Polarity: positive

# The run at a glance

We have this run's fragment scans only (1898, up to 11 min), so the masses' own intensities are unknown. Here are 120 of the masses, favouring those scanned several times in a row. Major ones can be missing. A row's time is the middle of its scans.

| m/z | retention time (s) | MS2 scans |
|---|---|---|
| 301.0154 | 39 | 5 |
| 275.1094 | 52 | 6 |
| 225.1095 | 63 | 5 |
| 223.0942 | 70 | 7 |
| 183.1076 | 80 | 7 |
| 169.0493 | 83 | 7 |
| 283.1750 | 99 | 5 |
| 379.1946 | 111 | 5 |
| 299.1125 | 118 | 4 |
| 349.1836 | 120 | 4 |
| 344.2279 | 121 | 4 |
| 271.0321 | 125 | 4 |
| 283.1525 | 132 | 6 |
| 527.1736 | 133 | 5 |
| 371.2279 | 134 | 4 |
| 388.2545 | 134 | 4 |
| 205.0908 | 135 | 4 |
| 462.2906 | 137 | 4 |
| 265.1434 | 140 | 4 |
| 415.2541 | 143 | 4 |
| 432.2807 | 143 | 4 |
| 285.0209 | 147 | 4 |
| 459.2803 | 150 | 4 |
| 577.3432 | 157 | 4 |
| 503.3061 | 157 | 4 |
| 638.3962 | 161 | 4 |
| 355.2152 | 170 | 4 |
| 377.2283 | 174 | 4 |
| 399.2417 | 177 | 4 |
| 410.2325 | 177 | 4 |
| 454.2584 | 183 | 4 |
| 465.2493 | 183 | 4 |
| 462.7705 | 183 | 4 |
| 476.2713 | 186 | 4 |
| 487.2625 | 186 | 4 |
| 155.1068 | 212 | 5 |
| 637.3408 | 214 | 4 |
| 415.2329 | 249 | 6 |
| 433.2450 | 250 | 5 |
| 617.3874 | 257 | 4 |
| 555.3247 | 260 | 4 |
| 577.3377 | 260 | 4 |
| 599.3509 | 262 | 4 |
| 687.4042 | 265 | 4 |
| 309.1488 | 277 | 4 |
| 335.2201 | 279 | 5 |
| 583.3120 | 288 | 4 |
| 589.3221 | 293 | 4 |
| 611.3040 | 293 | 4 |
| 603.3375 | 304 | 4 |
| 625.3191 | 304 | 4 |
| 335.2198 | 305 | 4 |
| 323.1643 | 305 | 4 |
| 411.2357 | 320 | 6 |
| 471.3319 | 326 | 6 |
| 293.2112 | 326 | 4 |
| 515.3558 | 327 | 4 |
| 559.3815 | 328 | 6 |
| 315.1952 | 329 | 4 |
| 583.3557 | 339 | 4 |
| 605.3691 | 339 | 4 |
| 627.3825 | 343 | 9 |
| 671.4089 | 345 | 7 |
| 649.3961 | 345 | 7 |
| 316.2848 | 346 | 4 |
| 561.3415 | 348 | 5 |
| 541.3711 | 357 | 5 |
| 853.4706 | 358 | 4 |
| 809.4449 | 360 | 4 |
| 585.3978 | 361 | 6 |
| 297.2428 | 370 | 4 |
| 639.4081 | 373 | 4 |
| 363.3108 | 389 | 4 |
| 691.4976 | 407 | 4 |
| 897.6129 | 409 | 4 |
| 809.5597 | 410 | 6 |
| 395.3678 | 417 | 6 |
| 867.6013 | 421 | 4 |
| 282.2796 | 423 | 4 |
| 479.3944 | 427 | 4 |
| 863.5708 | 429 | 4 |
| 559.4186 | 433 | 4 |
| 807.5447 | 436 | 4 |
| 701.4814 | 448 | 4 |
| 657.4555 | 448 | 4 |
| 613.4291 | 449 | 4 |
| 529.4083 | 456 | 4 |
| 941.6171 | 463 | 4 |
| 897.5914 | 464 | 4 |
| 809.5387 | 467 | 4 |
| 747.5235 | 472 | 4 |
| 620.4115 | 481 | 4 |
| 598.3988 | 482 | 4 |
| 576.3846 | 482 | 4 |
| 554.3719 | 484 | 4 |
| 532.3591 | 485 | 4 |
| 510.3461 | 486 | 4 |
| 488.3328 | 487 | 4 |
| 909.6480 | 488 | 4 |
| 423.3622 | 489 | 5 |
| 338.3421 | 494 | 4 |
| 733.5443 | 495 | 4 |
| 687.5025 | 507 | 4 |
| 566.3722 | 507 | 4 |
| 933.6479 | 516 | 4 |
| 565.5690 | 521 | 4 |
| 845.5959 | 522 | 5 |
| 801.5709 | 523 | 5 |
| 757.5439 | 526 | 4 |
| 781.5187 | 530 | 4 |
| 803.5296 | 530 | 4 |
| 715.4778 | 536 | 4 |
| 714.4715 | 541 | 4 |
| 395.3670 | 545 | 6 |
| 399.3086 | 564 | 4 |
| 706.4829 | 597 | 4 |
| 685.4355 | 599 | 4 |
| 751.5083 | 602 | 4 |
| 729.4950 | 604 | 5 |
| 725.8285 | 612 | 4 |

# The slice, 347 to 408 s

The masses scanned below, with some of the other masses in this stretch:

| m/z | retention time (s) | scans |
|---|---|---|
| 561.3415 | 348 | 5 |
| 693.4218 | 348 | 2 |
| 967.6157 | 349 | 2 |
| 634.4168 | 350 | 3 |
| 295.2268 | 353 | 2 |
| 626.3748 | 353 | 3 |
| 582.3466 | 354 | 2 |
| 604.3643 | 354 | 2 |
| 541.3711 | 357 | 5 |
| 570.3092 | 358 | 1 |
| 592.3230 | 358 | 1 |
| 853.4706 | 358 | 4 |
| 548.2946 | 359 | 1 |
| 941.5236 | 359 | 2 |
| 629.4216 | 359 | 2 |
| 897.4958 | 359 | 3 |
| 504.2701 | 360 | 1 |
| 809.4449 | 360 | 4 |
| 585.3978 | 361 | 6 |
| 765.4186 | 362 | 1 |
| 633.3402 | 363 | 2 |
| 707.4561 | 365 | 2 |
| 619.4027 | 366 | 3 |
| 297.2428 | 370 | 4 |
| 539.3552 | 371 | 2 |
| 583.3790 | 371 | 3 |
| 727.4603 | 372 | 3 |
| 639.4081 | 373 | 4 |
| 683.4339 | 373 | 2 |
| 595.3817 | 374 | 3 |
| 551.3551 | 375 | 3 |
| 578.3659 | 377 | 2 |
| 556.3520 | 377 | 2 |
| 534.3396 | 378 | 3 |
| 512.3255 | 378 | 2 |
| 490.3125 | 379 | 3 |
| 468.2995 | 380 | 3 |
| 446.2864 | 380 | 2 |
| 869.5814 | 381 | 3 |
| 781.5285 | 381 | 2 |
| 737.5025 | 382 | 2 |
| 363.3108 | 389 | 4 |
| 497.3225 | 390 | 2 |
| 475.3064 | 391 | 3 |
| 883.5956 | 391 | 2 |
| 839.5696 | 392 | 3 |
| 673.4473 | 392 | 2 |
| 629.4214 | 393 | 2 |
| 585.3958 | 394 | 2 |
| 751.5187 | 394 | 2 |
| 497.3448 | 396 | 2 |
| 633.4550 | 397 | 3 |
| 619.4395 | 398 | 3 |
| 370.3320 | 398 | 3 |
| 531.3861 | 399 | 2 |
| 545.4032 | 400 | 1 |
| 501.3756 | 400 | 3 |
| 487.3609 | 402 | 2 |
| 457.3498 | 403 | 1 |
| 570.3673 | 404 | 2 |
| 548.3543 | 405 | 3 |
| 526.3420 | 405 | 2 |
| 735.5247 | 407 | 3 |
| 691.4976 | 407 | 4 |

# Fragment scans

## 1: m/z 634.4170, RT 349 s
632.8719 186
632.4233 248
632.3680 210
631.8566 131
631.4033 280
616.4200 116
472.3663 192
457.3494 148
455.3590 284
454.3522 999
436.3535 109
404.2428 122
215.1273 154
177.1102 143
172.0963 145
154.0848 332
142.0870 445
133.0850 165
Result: Neutral losses: C6H12O6 to 454.3522.

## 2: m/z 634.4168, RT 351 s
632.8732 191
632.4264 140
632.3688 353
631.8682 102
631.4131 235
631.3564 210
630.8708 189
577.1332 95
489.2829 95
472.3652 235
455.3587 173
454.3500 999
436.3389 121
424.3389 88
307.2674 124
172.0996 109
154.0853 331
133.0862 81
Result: Neutral losses: C6H10O5 to 472.3652. By mass alone: 133.0862 C6H13O3+.

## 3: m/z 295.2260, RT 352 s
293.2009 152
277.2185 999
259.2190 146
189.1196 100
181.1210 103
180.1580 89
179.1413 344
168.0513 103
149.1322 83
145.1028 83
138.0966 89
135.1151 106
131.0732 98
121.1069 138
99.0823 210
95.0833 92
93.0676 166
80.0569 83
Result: Ion formula probably C18H31O3+. Some main peaks are unassigned, so the spectrum may be mixed.

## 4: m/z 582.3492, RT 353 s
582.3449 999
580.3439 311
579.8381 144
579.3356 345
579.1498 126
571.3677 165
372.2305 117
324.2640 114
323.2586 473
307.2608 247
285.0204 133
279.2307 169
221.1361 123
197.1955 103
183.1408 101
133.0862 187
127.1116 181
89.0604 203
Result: By mass alone: 133.0862 C6H13O3+, 127.1116 C8H15O+.

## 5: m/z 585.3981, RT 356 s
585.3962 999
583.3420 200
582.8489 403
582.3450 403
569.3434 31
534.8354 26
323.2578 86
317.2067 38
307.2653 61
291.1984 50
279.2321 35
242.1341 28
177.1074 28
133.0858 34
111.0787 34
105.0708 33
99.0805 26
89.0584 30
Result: By mass alone: 133.0858 C6H13O3+, 99.0805 C6H11O+.

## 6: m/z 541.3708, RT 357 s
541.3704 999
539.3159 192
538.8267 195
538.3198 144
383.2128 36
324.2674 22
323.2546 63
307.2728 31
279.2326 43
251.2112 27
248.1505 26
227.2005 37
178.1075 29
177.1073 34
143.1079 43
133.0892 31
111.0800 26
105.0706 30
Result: By mass alone: 111.0800 C7H11O+.

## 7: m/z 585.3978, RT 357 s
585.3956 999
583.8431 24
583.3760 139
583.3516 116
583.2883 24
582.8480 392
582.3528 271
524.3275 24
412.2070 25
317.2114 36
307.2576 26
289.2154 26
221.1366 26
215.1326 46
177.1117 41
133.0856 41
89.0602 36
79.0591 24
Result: Ion formula probably C30H58NaO9+. This spectrum alone may not be enough to confirm it.

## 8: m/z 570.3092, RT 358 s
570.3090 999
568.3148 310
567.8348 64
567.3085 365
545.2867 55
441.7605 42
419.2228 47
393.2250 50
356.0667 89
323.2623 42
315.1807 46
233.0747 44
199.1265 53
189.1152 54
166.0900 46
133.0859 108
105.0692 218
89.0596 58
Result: By mass alone: 133.0859 C6H13O3+, 105.0692 C8H9+, 89.0596 C4H9O2+.

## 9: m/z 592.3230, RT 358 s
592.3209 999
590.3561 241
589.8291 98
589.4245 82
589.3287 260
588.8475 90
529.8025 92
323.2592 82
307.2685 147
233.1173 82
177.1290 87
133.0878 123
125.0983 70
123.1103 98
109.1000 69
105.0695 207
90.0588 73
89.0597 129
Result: By mass alone: 105.0695 C8H9+, 89.0597 C4H9O2+.

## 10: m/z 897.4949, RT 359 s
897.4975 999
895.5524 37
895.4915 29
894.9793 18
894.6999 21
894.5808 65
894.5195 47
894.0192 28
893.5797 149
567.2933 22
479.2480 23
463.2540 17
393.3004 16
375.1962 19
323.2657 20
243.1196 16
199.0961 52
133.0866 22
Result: Ion formula probably C48H74NaO14+. This scan alone may not settle the call.

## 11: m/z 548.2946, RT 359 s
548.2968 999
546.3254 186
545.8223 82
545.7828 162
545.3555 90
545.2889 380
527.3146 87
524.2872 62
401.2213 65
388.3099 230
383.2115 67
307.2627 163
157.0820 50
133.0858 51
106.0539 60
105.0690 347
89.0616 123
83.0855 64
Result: By mass alone: 133.0858 C6H13O3+, 105.0690 C8H9+, 83.0855 C6H11+.

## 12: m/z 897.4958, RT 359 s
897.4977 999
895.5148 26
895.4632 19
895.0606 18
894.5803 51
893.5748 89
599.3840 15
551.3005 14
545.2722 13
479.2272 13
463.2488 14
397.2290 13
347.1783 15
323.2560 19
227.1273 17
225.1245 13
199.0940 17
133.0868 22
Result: Ion formula probably C48H74NaO14+. This scan alone may not settle the call.

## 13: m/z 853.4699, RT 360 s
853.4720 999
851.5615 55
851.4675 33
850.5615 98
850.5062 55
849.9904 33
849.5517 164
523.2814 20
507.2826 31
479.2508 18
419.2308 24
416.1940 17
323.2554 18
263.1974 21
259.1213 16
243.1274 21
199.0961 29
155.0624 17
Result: No confident match or formula.

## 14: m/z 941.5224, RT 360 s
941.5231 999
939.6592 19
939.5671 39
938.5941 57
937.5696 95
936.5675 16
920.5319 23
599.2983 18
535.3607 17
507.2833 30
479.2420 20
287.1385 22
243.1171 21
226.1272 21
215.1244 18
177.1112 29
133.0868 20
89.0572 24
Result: Ion formula probably C47H77N2O17+.

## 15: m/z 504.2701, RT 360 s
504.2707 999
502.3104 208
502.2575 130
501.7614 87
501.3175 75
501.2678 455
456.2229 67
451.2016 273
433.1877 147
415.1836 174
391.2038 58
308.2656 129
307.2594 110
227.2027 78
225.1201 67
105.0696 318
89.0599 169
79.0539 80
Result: By mass alone: 105.0696 C8H9+, 89.0599 C4H9O2+, 79.0539 C6H7+.

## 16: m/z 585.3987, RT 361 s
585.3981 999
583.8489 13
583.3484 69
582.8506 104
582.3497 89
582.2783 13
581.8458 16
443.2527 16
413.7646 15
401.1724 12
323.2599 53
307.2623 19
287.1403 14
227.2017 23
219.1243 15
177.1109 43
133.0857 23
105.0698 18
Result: By mass alone: 133.0857 C6H13O3+, 105.0698 C8H9+.

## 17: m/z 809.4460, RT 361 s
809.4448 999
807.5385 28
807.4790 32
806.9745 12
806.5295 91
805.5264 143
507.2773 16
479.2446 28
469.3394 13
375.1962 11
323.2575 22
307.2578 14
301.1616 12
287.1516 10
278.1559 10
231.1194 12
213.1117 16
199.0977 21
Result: No annotation.

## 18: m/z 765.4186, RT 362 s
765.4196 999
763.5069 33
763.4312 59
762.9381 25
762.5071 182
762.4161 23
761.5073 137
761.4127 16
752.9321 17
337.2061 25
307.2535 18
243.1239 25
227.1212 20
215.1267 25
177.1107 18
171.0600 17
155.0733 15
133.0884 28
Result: Ion formula probably C42H62NaO11+. This scan alone may not settle the call.

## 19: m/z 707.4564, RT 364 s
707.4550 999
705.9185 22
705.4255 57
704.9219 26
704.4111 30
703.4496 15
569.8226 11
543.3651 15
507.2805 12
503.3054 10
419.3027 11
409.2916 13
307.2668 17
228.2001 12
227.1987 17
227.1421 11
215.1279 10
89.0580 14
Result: Ion formula probably C34H68NaO13+. This scan alone may not settle the call.

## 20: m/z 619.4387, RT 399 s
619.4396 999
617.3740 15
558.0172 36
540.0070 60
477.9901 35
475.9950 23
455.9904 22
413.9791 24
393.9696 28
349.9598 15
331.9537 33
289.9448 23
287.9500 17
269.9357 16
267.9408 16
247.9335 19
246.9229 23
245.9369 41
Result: The ion is C31H64NaO10+. Another ion of the same compound would help confirm this.

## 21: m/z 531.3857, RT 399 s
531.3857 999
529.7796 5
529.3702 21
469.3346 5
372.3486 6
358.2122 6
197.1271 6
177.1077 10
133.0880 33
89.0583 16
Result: Ion formula probably C27H56NaO8+. This scan alone may not settle the call.

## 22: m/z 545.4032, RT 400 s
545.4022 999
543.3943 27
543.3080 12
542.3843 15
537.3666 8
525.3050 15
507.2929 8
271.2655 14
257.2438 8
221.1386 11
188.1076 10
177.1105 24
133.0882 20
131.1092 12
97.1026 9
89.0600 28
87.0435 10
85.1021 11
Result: Ion formula probably C30H57O8+. This scan alone may not settle the call.

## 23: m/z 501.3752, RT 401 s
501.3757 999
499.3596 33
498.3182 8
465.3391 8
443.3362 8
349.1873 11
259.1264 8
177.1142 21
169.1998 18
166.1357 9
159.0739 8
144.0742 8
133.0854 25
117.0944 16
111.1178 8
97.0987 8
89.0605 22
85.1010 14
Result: Ion formula probably C26H54NaO7+. This scan alone may not settle the call.

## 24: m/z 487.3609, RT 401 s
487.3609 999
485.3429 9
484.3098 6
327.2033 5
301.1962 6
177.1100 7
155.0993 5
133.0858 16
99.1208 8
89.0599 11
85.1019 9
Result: Ion formula probably C25H52NaO7+. This scan alone may not settle the call.

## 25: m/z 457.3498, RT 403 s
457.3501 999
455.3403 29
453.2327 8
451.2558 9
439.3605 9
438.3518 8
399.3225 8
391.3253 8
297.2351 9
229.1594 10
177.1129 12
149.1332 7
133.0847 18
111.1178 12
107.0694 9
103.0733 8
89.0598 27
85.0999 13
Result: By mass alone: 107.0694 C4H11O3+, 89.0598 C4H9O2+.

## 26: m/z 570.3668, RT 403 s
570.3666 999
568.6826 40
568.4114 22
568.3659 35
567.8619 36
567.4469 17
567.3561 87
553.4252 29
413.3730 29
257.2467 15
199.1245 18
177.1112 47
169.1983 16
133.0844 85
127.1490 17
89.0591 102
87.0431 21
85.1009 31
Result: By mass alone: 89.0591 C4H9O2+, 85.1009 C6H13+.

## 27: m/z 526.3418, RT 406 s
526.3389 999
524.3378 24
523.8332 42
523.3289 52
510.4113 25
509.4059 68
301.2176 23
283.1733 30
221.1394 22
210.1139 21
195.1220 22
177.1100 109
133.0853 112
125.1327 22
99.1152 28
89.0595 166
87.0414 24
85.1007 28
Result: By mass alone: 125.1327 C9H17+, 89.0595 C4H9O2+, 85.1007 C6H13+.

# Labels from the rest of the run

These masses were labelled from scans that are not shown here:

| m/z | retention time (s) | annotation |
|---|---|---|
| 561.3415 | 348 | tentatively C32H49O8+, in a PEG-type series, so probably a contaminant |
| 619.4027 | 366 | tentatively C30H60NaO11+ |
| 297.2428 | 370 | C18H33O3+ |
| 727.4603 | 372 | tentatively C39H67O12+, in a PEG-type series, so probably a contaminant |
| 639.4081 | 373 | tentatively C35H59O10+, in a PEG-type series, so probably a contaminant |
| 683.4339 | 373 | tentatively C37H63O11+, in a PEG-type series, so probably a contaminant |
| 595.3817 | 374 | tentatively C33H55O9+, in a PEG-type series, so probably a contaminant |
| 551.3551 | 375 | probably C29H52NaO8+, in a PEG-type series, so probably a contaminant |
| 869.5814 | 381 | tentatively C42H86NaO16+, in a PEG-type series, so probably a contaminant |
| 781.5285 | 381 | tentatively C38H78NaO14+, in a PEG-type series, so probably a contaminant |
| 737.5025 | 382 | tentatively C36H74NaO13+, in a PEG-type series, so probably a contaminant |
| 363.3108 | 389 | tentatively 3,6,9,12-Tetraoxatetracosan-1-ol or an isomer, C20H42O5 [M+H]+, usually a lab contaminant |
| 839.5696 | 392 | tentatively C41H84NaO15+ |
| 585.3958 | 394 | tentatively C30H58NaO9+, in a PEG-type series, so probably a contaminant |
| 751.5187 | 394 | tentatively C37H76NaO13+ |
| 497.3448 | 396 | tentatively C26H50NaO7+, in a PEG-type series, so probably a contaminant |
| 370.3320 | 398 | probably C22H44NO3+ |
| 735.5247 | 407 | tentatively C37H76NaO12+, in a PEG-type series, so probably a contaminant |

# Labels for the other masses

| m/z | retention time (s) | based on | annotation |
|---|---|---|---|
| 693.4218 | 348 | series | probably a PEG-type polymer or detergent, in a series 44.026 Da apart in neutral mass |
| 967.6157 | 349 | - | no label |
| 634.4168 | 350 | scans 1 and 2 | no label |
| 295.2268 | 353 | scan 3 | tentatively C18H31O3+ (the spectrum may be mixed) |
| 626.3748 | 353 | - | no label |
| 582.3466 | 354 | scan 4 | no label |
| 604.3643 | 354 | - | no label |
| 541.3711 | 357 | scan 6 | no label |
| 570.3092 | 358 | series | probably a PEG-type polymer or detergent, in a series 44.026 Da apart in neutral mass |
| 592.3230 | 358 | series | probably a PEG-type polymer or detergent, in a series 44.026 Da apart in neutral mass |
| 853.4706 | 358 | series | probably a PEG-type polymer or detergent, in a series 44.026 Da apart in neutral mass |
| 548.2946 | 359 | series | probably a PEG-type polymer or detergent, in a series 44.026 Da apart in neutral mass |
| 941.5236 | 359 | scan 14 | tentatively C47H77N2O17+ |
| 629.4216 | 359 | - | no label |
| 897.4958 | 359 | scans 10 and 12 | tentatively C48H74NaO14+ |
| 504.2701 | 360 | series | probably a PEG-type polymer or detergent, in a series 44.026 Da apart in neutral mass |
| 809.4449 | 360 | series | probably a PEG-type polymer or detergent, in a series 44.026 Da apart in neutral mass |
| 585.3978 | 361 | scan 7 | tentatively C30H58NaO9+ |
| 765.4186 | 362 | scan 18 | tentatively C42H62NaO11+, in a PEG-type series, so probably a contaminant |
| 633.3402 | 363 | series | probably a PEG-type polymer or detergent, in a series 44.026 Da apart in neutral mass |
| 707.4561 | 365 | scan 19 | tentatively C34H68NaO13+ |
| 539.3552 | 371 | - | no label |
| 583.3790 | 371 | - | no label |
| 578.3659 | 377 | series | probably a PEG-type polymer or detergent, in a series 44.026 Da apart in neutral mass |
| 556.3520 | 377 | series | probably a PEG-type polymer or detergent, in a series 44.026 Da apart in neutral mass |
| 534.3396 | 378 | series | probably a PEG-type polymer or detergent, in a series 44.026 Da apart in neutral mass |
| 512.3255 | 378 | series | probably a PEG-type polymer or detergent, in a series 44.026 Da apart in neutral mass |
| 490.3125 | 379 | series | probably a PEG-type polymer or detergent, in a series 44.026 Da apart in neutral mass |
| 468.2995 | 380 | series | probably a PEG-type polymer or detergent, in a series 44.026 Da apart in neutral mass |
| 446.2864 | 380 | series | probably a PEG-type polymer or detergent, in a series 44.026 Da apart in neutral mass |
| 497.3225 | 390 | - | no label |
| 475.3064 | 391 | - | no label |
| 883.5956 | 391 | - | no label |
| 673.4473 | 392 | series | probably a PEG-type polymer or detergent, in a series 44.026 Da apart in neutral mass |
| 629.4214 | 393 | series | probably a PEG-type polymer or detergent, in a series 44.026 Da apart in neutral mass |
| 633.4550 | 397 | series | probably a PEG-type polymer or detergent, in a series 44.026 Da apart in neutral mass |
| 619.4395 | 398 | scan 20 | probably C31H64NaO10+ |
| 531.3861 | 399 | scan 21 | tentatively C27H56NaO8+ |
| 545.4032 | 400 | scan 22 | tentatively C30H57O8+, in a PEG-type series, so probably a contaminant |
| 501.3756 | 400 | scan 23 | tentatively C26H54NaO7+, in a PEG-type series, so probably a contaminant |
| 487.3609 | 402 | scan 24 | tentatively C25H52NaO7+ |
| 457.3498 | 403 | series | probably a PEG-type polymer or detergent, in a series 44.026 Da apart in neutral mass |
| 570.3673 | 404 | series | probably a PEG-type polymer or detergent, in a series 44.026 Da apart in neutral mass |
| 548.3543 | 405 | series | probably a PEG-type polymer or detergent, in a series 44.026 Da apart in neutral mass |
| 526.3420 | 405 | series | probably a PEG-type polymer or detergent, in a series 44.026 Da apart in neutral mass |
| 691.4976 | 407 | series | probably a PEG-type polymer or detergent, in a series 44.026 Da apart in neutral mass |